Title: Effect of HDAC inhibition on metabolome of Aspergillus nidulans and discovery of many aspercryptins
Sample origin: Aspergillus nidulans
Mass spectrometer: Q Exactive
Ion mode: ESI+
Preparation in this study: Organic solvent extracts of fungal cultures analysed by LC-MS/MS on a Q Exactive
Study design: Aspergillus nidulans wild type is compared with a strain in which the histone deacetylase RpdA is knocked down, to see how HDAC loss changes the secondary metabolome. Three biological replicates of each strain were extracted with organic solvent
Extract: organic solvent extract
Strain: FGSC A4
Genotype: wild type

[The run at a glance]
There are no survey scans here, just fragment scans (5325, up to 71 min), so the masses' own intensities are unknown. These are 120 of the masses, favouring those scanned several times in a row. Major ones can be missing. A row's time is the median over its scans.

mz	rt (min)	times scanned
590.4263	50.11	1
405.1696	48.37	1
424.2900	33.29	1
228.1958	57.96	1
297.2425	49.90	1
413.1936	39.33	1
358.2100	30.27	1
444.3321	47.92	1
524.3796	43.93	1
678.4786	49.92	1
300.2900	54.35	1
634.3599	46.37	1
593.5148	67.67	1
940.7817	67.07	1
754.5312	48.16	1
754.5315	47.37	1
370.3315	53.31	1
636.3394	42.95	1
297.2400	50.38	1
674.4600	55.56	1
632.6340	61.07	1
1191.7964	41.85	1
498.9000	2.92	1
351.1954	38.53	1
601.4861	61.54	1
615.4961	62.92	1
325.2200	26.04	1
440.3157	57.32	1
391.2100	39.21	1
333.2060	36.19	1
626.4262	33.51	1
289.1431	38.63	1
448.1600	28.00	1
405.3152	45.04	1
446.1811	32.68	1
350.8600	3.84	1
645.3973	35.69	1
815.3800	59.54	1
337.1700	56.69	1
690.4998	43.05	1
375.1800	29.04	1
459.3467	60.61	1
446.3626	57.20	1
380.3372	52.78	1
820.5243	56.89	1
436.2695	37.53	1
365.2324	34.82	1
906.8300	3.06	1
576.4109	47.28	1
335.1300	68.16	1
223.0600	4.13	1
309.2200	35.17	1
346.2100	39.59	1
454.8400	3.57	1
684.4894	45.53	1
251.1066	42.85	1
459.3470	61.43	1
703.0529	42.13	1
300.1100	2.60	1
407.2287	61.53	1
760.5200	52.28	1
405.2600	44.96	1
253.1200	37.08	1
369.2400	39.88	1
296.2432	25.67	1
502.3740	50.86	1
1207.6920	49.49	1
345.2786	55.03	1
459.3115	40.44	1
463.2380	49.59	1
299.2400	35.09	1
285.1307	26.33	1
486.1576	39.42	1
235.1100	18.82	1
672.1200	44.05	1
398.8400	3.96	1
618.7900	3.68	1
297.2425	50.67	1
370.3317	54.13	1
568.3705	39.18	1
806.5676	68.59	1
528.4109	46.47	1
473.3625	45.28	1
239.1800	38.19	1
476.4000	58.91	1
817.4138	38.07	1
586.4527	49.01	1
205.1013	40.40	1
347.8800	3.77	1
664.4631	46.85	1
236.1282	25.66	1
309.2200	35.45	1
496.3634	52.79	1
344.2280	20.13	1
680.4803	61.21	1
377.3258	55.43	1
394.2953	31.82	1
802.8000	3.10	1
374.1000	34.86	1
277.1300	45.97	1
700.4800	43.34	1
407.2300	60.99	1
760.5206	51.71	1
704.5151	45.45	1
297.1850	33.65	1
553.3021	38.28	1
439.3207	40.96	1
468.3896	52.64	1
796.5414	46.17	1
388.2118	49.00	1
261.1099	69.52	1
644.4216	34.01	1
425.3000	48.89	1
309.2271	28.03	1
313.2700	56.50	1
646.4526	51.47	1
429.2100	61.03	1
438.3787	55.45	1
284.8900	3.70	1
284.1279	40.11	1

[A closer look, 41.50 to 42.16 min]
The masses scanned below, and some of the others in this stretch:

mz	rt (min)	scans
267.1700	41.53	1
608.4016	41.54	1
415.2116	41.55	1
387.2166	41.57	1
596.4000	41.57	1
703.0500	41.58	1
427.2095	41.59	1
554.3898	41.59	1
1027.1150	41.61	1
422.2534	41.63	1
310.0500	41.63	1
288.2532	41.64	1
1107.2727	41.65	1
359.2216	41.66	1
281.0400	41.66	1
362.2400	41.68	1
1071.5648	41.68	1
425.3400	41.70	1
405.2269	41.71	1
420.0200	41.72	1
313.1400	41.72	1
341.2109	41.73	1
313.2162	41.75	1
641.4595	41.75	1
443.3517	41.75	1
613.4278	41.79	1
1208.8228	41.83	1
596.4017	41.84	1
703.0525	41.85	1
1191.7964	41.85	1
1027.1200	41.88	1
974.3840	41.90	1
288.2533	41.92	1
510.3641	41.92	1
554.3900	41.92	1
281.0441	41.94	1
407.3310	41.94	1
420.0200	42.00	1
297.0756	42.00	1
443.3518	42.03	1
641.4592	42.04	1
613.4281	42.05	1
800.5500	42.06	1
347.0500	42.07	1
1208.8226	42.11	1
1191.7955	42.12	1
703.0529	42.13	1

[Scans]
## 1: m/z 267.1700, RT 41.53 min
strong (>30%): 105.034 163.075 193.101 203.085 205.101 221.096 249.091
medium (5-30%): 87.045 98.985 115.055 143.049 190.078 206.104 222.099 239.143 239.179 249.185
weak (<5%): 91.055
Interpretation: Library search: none. No confident formula. Low-mass fragments fit 87.045 C4H7O2+.

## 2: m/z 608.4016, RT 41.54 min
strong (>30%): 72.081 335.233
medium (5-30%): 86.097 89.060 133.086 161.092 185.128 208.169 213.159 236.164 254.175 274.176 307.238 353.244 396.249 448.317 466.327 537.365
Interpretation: C31H54N5O7+; most likely C31H53N5O7 as [M+H]+. No structure assigned.
Peak assignments: 72.081: C4H10N+ | 86.097: C5H12N+ | 161.092: C6H13N2O3+ | 185.128: C9H17N2O2+ | 213.159: C11H21N2O2+ | 236.164: C14H22NO2+ | 254.175: C12H22N4O2+• | 307.238: C18H31N2O2+ | 335.233: C19H31N2O3+ | 353.244: C19H33N2O4+ | 396.249: C20H34N3O5+ | 448.317: C25H42N3O4+ (loss of C6H12N2O3) | 466.327: C25H44N3O5+ (loss of C6H10N2O2) | 537.365: C28H49N4O6+ (loss of C3H5NO)

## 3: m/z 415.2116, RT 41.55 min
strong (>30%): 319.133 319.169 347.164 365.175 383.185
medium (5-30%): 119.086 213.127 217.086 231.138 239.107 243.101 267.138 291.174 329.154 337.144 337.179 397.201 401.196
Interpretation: The ion is C24H31O6+.
Peak assignments: 119.086: C9H11+ | 213.127: C15H17O+ | 217.086: C13H13O3+ (loss of C11H18O3) | 231.138: C15H19O2+ (loss of C9H12O4) | 239.107: C16H15O2+ (loss of C8H16O4) | 243.101: C15H15O3+ (loss of C9H16O3) | 267.138: C18H19O2+ (loss of C6H12O4) | 291.174: C21H23O+ (loss of C3H8O5) | 319.133: C21H19O3+ | 319.169: C22H23O2+ | 329.154: C23H21O2+ | 337.144: C21H21O4+ | 347.164: C23H23O3+ | 365.175: C23H25O4+ | 383.185: C23H27O5+ (loss of CH4O) | 397.201: C24H29O5+ (loss of H2O) | 401.196: C23H29O6+ (loss of CH2)

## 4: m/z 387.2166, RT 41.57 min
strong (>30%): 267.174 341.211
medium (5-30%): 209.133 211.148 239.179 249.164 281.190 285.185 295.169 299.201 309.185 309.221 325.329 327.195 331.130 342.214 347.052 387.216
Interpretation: The ion is C23H31O5+.
Peak assignments: 209.133: C16H17+ (loss of C7H14O5) | 211.148: C16H19+ (loss of C7H12O5) | 239.179: C18H23+ (loss of C5H8O5) | 249.164: C19H21+ (loss of C4H10O5) | 267.174: C19H23O+ (loss of C4H8O4) | 281.190: C20H25O+ (loss of C3H6O4) | 285.185: C19H25O2+ (loss of C4H6O3) | 299.201: C20H27O2+ (loss of C3H4O3) | 309.185: C21H25O2+ (loss of C2H6O3) | 309.221: C22H29O+ (loss of CH2O4) | 327.195: C21H27O3+ (loss of C2H4O2) | 341.211: C22H29O3+ (loss of CH2O2) | 387.216: C23H31O5+ precursor

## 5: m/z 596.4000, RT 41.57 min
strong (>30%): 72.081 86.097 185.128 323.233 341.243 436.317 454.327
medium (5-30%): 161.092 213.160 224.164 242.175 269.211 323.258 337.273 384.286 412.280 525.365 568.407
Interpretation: C30H54N5O7+; most likely C30H53N5O7 as [M+H]+. No structure assigned.
Peak assignments: 72.081: C4H10N+ | 86.097: C5H12N+ | 161.092: C6H13N2O3+ | 185.128: C9H17N2O2+ | 213.160: C11H21N2O2+ | 224.164: C13H22NO2+ | 242.175: C13H24NO3+ | 269.211: C16H29O3+ | 323.258: C18H33N3O2+• | 384.286: C20H38N3O4+ | 412.280: C21H38N3O5+ (loss of C9H16N2O2) | 436.317: C24H42N3O4+ (loss of C6H12N2O3) | 454.327: C24H44N3O5+ (loss of C6H10N2O2) | 525.365: C27H49N4O6+ (loss of C3H5NO) | 568.407: C29H54N5O6+ (loss of CO)

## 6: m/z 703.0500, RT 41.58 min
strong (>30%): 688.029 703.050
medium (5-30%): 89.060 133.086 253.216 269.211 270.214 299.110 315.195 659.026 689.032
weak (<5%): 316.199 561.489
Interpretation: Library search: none. No confident formula. Low-mass fragments fit 133.086 C6H13O3+, 89.060 C4H9O2+.

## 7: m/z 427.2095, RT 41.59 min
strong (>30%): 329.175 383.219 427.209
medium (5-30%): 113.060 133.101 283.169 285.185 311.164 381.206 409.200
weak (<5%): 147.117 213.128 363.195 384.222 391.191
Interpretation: Tentative composition C23H32NaO6+. Another ion of the same compound would help confirm this.
Peak assignments: 113.060: C6H9O2+ | 133.101: C10H13+ | 147.117: C11H15+ | 213.128: C15H17O+ | 283.169: C19H23O2+ (loss of C4H9NaO4) | 285.185: C19H25O2+ (loss of C4H7NaO4) | 311.164: C20H23O3+ | 363.195: C22H28NaO3+ (loss of CH2O2 + H2O) | 381.206: C22H30NaO4+ (loss of CH2O2) | 383.219: C22H32NaO4+ (loss of CO2) | 409.200: C23H30NaO5+ (loss of H2O) | 427.209: C23H32NaO6+ precursor

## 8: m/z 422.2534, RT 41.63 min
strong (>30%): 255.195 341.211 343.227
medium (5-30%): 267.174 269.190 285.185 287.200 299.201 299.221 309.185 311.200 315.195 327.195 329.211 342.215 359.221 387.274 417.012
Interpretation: C23H36NO6+; most likely C23H32O6 as [M+NH4]+. No structure assigned.
Peak assignments: 255.195: C15H27O3+ (loss of C8H9NO3) | 269.190: C19H25O+ (loss of C4H11NO5) | 285.185: C19H25O2+ (loss of C4H11NO4) | 287.200: C19H27O2+ (loss of C4H9NO4) | 299.201: C20H27O2+ (loss of C3H9NO4) | 299.221: C17H31O4+ (loss of C6H5NO2) | 309.185: C21H25O2+ | 311.200: C21H27O2+ | 315.195: C20H27O3+ (loss of C3H9NO3) | 327.195: C21H27O3+ | 329.211: C21H29O3+ (loss of C2H7NO3) | 341.211: C22H29O3+ | 343.227: C22H31O3+ (loss of CH5NO3) | 359.221: C22H31O4+ (loss of CH5NO2)

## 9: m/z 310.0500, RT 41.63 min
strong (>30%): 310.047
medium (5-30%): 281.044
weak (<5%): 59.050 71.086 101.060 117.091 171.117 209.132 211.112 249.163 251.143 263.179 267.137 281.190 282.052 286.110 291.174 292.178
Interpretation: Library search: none. No confident formula. Low-mass fragments fit 101.060 C5H9O2+, 71.086 C5H11+.

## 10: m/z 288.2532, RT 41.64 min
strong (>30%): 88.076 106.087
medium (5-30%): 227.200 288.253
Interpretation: [M+H]+, C16H33NO3, CCCCCCCCCCCC(=O)N(CCO)CCO, Lauryl diethanolamide [level 2] Chain, branch and double-bond positions are not determined.
Peak assignments: 88.076: C4H10NO+ | 106.087: C4H12NO2+ (loss of C12H22O) | 227.200: C14H27O2+ (loss of C2H7NO) | 288.253: C16H34NO3+ precursor

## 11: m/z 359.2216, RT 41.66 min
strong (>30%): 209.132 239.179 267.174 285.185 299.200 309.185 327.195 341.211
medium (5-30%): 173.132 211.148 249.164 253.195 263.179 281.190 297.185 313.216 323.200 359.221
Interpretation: The ion is C22H31O4+.
Peak assignments: 173.132: C13H17+ (loss of C9H14O4) | 209.132: C16H17+ (loss of C6H14O4) | 211.148: C16H19+ (loss of C6H12O4) | 239.179: C18H23+ (loss of C4H8O4) | 249.164: C19H21+ | 253.195: C19H25+ (loss of C3H6O4) | 267.174: C19H23O+ (loss of C3H8O3) | 281.190: C20H25O+ (loss of C2H6O3) | 285.185: C19H25O2+ (loss of C3H6O2) | 297.185: C20H25O2+ (loss of C2H6O2) | 299.200: C20H27O2+ (loss of C2H4O2) | 313.216: C21H29O2+ (loss of CH2O2) | 323.200: C22H27O2+ (loss of 2 H2O) | 341.211: C22H29O3+ (loss of H2O) | 359.221: C22H31O4+ precursor

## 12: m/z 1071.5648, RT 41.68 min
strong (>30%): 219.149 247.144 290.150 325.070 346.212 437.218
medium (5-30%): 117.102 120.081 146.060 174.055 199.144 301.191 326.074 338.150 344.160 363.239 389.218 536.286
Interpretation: Tentative composition C58H75N10O10+. Another ion of the same compound would help confirm this.
Peak assignments: 117.102: C5H13N2O+ | 120.081: C8H10N+ | 146.060: C9H8NO+ | 174.055: C10H8NO2+ | 199.144: C10H19N2O2+ | 219.149: C13H19N2O+ | 290.150: C13H18N6O2+• | 338.150: C17H18N6O2+• | 346.212: C17H26N6O2+•

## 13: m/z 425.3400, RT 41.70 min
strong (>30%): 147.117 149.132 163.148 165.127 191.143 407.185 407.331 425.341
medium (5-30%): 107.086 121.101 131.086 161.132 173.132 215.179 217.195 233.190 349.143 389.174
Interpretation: Tentative composition C29H45O2+.
Peak assignments: 107.086: C8H11+ | 121.101: C9H13+ | 131.086: C10H11+ | 147.117: C11H15+ | 149.132: C11H17+ | 161.132: C12H17+ | 163.148: C12H19+ | 165.127: C11H17O+ | 173.132: C13H17+ | 191.143: C13H19O+ | 215.179: C16H23+ | 217.195: C16H25+ | 233.190: C16H25O+ (loss of C13H20O) | 407.331: C29H43O+ (loss of H2O) | 425.341: C29H45O2+ precursor

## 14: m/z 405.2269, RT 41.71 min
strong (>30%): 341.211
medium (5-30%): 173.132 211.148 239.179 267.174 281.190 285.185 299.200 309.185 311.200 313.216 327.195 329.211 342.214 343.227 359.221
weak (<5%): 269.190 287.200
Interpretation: C23H33O6+; most likely C23H32O6 as [M+H]+. No structure assigned.

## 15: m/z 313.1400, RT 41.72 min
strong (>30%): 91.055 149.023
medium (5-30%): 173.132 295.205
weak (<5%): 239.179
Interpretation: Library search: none. Tentative formulas, best first: C14H21N2O6+ 0.22. Low-mass fragments fit 173.132 C13H17+, 91.055 C7H7+.

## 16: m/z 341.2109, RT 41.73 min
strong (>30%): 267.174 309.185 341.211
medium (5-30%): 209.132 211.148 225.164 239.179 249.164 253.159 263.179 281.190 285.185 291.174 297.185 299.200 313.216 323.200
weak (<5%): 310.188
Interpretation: The ion is C22H29O3+.
Peak assignments: 209.132: C16H17+ (loss of C6H12O3) | 211.148: C16H19+ (loss of C6H10O3) | 225.164: C17H21+ (loss of C5H8O3) | 239.179: C18H23+ (loss of C4H6O3) | 249.164: C19H21+ (loss of C3H8O3) | 253.159: C18H21O+ (loss of C4H8O2) | 263.179: C20H23+ (loss of C2H6O3) | 267.174: C19H23O+ (loss of C3H6O2) | 281.190: C20H25O+ (loss of C2H4O2) | 285.185: C19H25O2+ (loss of C3H4O) | 297.185: C20H25O2+ (loss of C2H4O) | 299.200: C20H27O2+ (loss of C2H2O) | 309.185: C21H25O2+ (loss of CH4O) | 313.216: C21H29O2+ (loss of CO) | 323.200: C22H27O2+ (loss of H2O) | 341.211: C22H29O3+ precursor

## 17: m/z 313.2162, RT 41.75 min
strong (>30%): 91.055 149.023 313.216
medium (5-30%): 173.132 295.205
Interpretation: The ion is C21H29O2+.
Peak assignments: 91.055: C7H7+ | 173.132: C13H17+ (loss of C8H12O2) | 295.205: C21H27O+ (loss of H2O) | 313.216: C21H29O2+ precursor

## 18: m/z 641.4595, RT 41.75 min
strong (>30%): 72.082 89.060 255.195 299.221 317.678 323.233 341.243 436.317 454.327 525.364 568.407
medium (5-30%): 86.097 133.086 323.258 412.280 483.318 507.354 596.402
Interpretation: C32H61N6O7+; most likely C32H57N5O7 as [M+NH4]+. No structure assigned.
Peak assignments: 72.082: C4H10N+ | 86.097: C5H12N+ | 255.195: C15H27O3+ | 323.258: C18H33N3O2+• | 483.318: C24H43N4O6+ (loss of C8H18N2O) | 507.354: C27H47N4O5+ (loss of C5H14N2O2) | 525.364: C27H49N4O6+ (loss of C5H12N2O) | 568.407: C29H54N5O6+ (loss of C3H7NO) | 596.402: C30H54N5O7+ (loss of C2H7N)

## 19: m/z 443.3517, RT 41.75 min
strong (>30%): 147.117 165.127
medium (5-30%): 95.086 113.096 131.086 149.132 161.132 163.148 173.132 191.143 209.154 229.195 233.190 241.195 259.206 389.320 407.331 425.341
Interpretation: The ion is C29H47O3+.
Peak assignments: 95.086: C7H11+ | 113.096: C7H13O+ | 131.086: C10H11+ | 147.117: C11H15+ | 149.132: C11H17+ | 161.132: C12H17+ | 163.148: C12H19+ | 165.127: C11H17O+ | 173.132: C13H17+ | 191.143: C13H19O+ | 209.154: C13H21O2+ | 229.195: C17H25+ | 233.190: C16H25O+ | 241.195: C18H25+ | 259.206: C18H27O+ (loss of C11H20O2) | 407.331: C29H43O+ (loss of 2 H2O) | 425.341: C29H45O2+ (loss of H2O)

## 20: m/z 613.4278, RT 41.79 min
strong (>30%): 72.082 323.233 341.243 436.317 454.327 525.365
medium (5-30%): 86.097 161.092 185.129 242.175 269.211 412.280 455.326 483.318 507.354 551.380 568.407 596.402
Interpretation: C30H57N6O7+; most likely C30H53N5O7 as [M+NH4]+. No structure assigned.
Peak assignments: 72.082: C4H10N+ | 86.097: C5H12N+ | 161.092: C6H13N2O3+ | 185.129: C9H17N2O2+ | 242.175: C13H24NO3+ | 269.211: C16H29O3+ | 455.326: C25H45NO6+• | 483.318: C24H43N4O6+ (loss of C6H14N2O) | 507.354: C27H47N4O5+ (loss of C3H10N2O2) | 525.365: C27H49N4O6+ (loss of C3H8N2O) | 551.380: C29H51N4O6+ (loss of CH6N2O) | 568.407: C29H54N5O6+ (loss of CH3NO) | 596.402: C30H54N5O7+ (loss of NH3)
Candidates for C30H53N5O7 [M+NH4]+, with the chance of each: emericellamide D, CCCCCCC(C)C1CC(=O)NCC(=O)NC(C(C)C)C(=O)NC(CC(C)C)C(=O)NC(C)C(=O)NC(C)C(=O)O1 14% | CCCCCCCCC1CC(=O)NCC(=O)NC(C(C)C)C(=O)NC(CC(C)C)C(=O)NC(C)C(=O)NC(C)C(=O)O1 (in silico) 10% | emericellamide C, CCCCCCCC1OC(=O)C(C)NC(=O)C(C)NC(=O)C(CC(C)C)NC(=O)C(C(C)C)NC(=O)CNC(=O)C1C 5% | not listed 71%

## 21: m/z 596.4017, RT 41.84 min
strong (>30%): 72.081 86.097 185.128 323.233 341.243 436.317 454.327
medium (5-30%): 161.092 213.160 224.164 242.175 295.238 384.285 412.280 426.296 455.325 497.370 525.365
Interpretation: C30H54N5O7+; most likely C30H53N5O7 as [M+H]+. No structure assigned. Likely class: Peptidomimetics.
Peak assignments: 72.081: C4H10N+ | 86.097: C5H12N+ | 161.092: C6H13N2O3+ | 185.128: C9H17N2O2+ | 213.160: C11H21N2O2+ | 224.164: C13H22NO2+ | 242.175: C13H24NO3+ | 412.280: C21H38N3O5+ (loss of C9H16N2O2) | 426.296: C22H40N3O5+ (loss of C8H14N2O2) | 436.317: C24H42N3O4+ (loss of C6H12N2O3) | 454.327: C24H44N3O5+ (loss of C6H10N2O2) | 455.325: C23H43N4O5+ (loss of C7H11NO2) | 497.370: C26H49N4O5+ (loss of C4H5NO2) | 525.365: C27H49N4O6+ (loss of C3H5NO)

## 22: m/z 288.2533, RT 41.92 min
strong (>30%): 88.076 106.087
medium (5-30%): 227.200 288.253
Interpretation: Lauryl diethanolamide, C16H33NO3, [M+H]+, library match (level 2). SMILES C(=O)(CCCCCCCCCCC)N(CCO)CCO Branching and double-bond position are not determined by this spectrum.
Peak assignments: 88.076: C4H10NO+ | 106.087: C4H12NO2+ (loss of C12H22O) | 227.200: C14H27O2+ (loss of C2H7NO) | 288.253: C16H34NO3+ precursor

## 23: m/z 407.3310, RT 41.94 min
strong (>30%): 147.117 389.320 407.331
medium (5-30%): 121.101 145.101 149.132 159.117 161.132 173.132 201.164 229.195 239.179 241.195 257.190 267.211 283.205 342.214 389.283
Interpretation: Tentative composition C29H43O+.
Peak assignments: 121.101: C9H13+ | 145.101: C11H13+ | 147.117: C11H15+ | 149.132: C11H17+ | 159.117: C12H15+ | 161.132: C12H17+ | 173.132: C13H17+ | 201.164: C15H21+ | 229.195: C17H25+ (loss of C12H18O) | 239.179: C18H23+ (loss of C11H20O) | 241.195: C18H25+ (loss of C11H18O) | 257.190: C18H25O+ (loss of C11H18) | 267.211: C20H27+ (loss of C9H16O) | 283.205: C20H27O+ (loss of C9H16) | 389.320: C29H41+ (loss of H2O) | 407.331: C29H43O+ precursor

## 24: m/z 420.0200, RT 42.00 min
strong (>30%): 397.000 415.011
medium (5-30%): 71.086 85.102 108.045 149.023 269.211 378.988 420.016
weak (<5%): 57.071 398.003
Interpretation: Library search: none. No confident formula. Low-mass fragments fit 108.045 C6H6NO+, 85.102 C6H13+, 71.086 C5H11+.

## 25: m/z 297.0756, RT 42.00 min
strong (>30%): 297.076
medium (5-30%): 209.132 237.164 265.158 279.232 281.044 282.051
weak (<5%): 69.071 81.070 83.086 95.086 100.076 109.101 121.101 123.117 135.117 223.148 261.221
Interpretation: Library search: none. No confident formula. Low-mass fragments fit 109.101 C8H13+, 100.076 C5H10NO+, 95.086 C7H11+, 83.086 C6H11+, 81.070 C6H9+, 69.071 C5H9+.

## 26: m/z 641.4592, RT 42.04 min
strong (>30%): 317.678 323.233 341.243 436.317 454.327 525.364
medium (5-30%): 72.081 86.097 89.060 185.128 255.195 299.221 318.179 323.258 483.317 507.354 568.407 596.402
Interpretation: C32H61N6O7+; most likely C32H57N5O7 as [M+NH4]+. No structure assigned.
Peak assignments: 72.081: C4H10N+ | 86.097: C5H12N+ | 185.128: C9H17N2O2+ | 341.243: C16H31N5O3+• | 507.354: C27H47N4O5+ (loss of C5H14N2O2) | 525.364: C27H49N4O6+ (loss of C5H12N2O) | 568.407: C29H54N5O6+ (loss of C3H7NO) | 596.402: C30H54N5O7+ (loss of C2H7N)

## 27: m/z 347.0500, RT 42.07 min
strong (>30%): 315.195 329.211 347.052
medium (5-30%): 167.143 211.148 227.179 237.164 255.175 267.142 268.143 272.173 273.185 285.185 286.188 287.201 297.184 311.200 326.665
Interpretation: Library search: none. No confident formula.

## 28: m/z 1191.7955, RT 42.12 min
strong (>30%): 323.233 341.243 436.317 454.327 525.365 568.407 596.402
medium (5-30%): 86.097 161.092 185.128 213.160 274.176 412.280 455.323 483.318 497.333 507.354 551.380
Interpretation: The ion is C60H107N10O14+.
Peak assignments: 86.097: C5H12N+ | 161.092: C6H13N2O3+ | 185.128: C9H17N2O2+ | 213.160: C11H21N2O2+ | 274.176: C12H24N3O4+
Candidates for C30H53N5O7 [2M+H]+, with the chance of each: CCCCCCCCC1CC(=O)NCC(=O)NC(C(C)C)C(=O)NC(CC(C)C)C(=O)NC(C)C(=O)NC(C)C(=O)O1 (in silico) 12% | emericellamide D, CCCCCCC(C)C1CC(=O)NCC(=O)NC(C(C)C)C(=O)NC(CC(C)C)C(=O)NC(C)C(=O)NC(C)C(=O)O1 11% | emericellamide C, CCCCCCCC1OC(=O)C(C)NC(=O)C(C)NC(=O)C(CC(C)C)NC(=O)C(C(C)C)NC(=O)CNC(=O)C1C 4% | not listed 73%

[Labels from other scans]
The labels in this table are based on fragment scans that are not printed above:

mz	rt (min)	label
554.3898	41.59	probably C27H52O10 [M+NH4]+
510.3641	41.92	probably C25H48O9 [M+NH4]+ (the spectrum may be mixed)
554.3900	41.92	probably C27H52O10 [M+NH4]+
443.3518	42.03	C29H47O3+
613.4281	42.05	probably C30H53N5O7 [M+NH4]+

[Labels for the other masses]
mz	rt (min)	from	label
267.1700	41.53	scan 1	unassigned
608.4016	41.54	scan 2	probably C31H53N5O7 [M+H]+
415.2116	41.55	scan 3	C24H31O6+
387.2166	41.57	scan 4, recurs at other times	C23H31O5+ (perhaps background, or a peak's tail)
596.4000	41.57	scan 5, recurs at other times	probably C30H53N5O7 [M+H]+ (perhaps background, or a peak's tail)
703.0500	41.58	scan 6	unassigned
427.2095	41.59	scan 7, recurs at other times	tentatively C23H32NaO6+ (perhaps background, or a peak's tail)
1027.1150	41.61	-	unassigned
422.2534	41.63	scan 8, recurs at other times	probably C23H32O6 [M+NH4]+ (perhaps background, or a peak's tail)
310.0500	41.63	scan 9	unassigned
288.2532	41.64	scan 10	putatively Lauryl diethanolamide or an isomer, C16H33NO3 [M+H]+, usually a lab contaminant
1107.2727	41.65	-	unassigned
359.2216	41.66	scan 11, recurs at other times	C22H31O4+ (perhaps background, or a peak's tail)
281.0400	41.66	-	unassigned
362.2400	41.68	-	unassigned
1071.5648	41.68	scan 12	tentatively C58H75N10O10+
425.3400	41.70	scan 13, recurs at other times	tentatively C29H45O2+ (perhaps background, or a peak's tail)
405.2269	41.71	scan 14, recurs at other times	probably C23H32O6 [M+H]+ (perhaps background, or a peak's tail)
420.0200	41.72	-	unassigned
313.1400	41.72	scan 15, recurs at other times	unassigned (perhaps background, or a peak's tail)
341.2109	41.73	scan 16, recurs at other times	C22H29O3+ (perhaps background, or a peak's tail)
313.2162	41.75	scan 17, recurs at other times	C21H29O2+ (perhaps background, or a peak's tail)
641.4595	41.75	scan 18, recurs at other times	probably C32H57N5O7 [M+NH4]+ (perhaps background, or a peak's tail)
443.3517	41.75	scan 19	C29H47O3+
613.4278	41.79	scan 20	probably C30H53N5O7 [M+NH4]+
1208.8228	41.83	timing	probably [2M+NH4]+ of the molecule that gives 613.4278 (C30H53N5O7)
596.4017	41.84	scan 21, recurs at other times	probably C30H53N5O7 [M+H]+ (perhaps background, or a peak's tail)
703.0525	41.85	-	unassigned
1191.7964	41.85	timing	probably [2M+H]+ of the molecule that gives 613.4278 (C30H53N5O7)
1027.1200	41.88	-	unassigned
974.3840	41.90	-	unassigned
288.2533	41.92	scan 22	putatively Lauryl diethanolamide or an isomer, C16H33NO3 [M+H]+, usually a lab contaminant
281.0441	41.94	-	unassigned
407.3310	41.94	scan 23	tentatively C29H43O+
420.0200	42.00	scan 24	unassigned
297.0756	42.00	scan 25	unassigned
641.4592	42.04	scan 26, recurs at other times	probably C32H57N5O7 [M+NH4]+ (perhaps background, or a peak's tail)
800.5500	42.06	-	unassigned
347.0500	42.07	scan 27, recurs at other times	unassigned (perhaps background, or a peak's tail)
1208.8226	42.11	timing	probably [2M+NH4]+ of the molecule that gives 613.4281 (C30H53N5O7)
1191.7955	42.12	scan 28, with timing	probably [2M+H]+ of the molecule that gives 613.4281 (C30H53N5O7)
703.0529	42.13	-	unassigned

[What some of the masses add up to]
- At 41.79 min, 3 masses probably come from one molecule, C30H53N5O7: 613.4278 [M+NH4]+, 1191.7964 [2M+H]+ and 1208.8228 [2M+NH4]+.
- At 42.05 min, 3 masses probably come from one molecule, C30H53N5O7: 613.4281 [M+NH4]+, 1191.7955 [2M+H]+ and 1208.8226 [2M+NH4]+.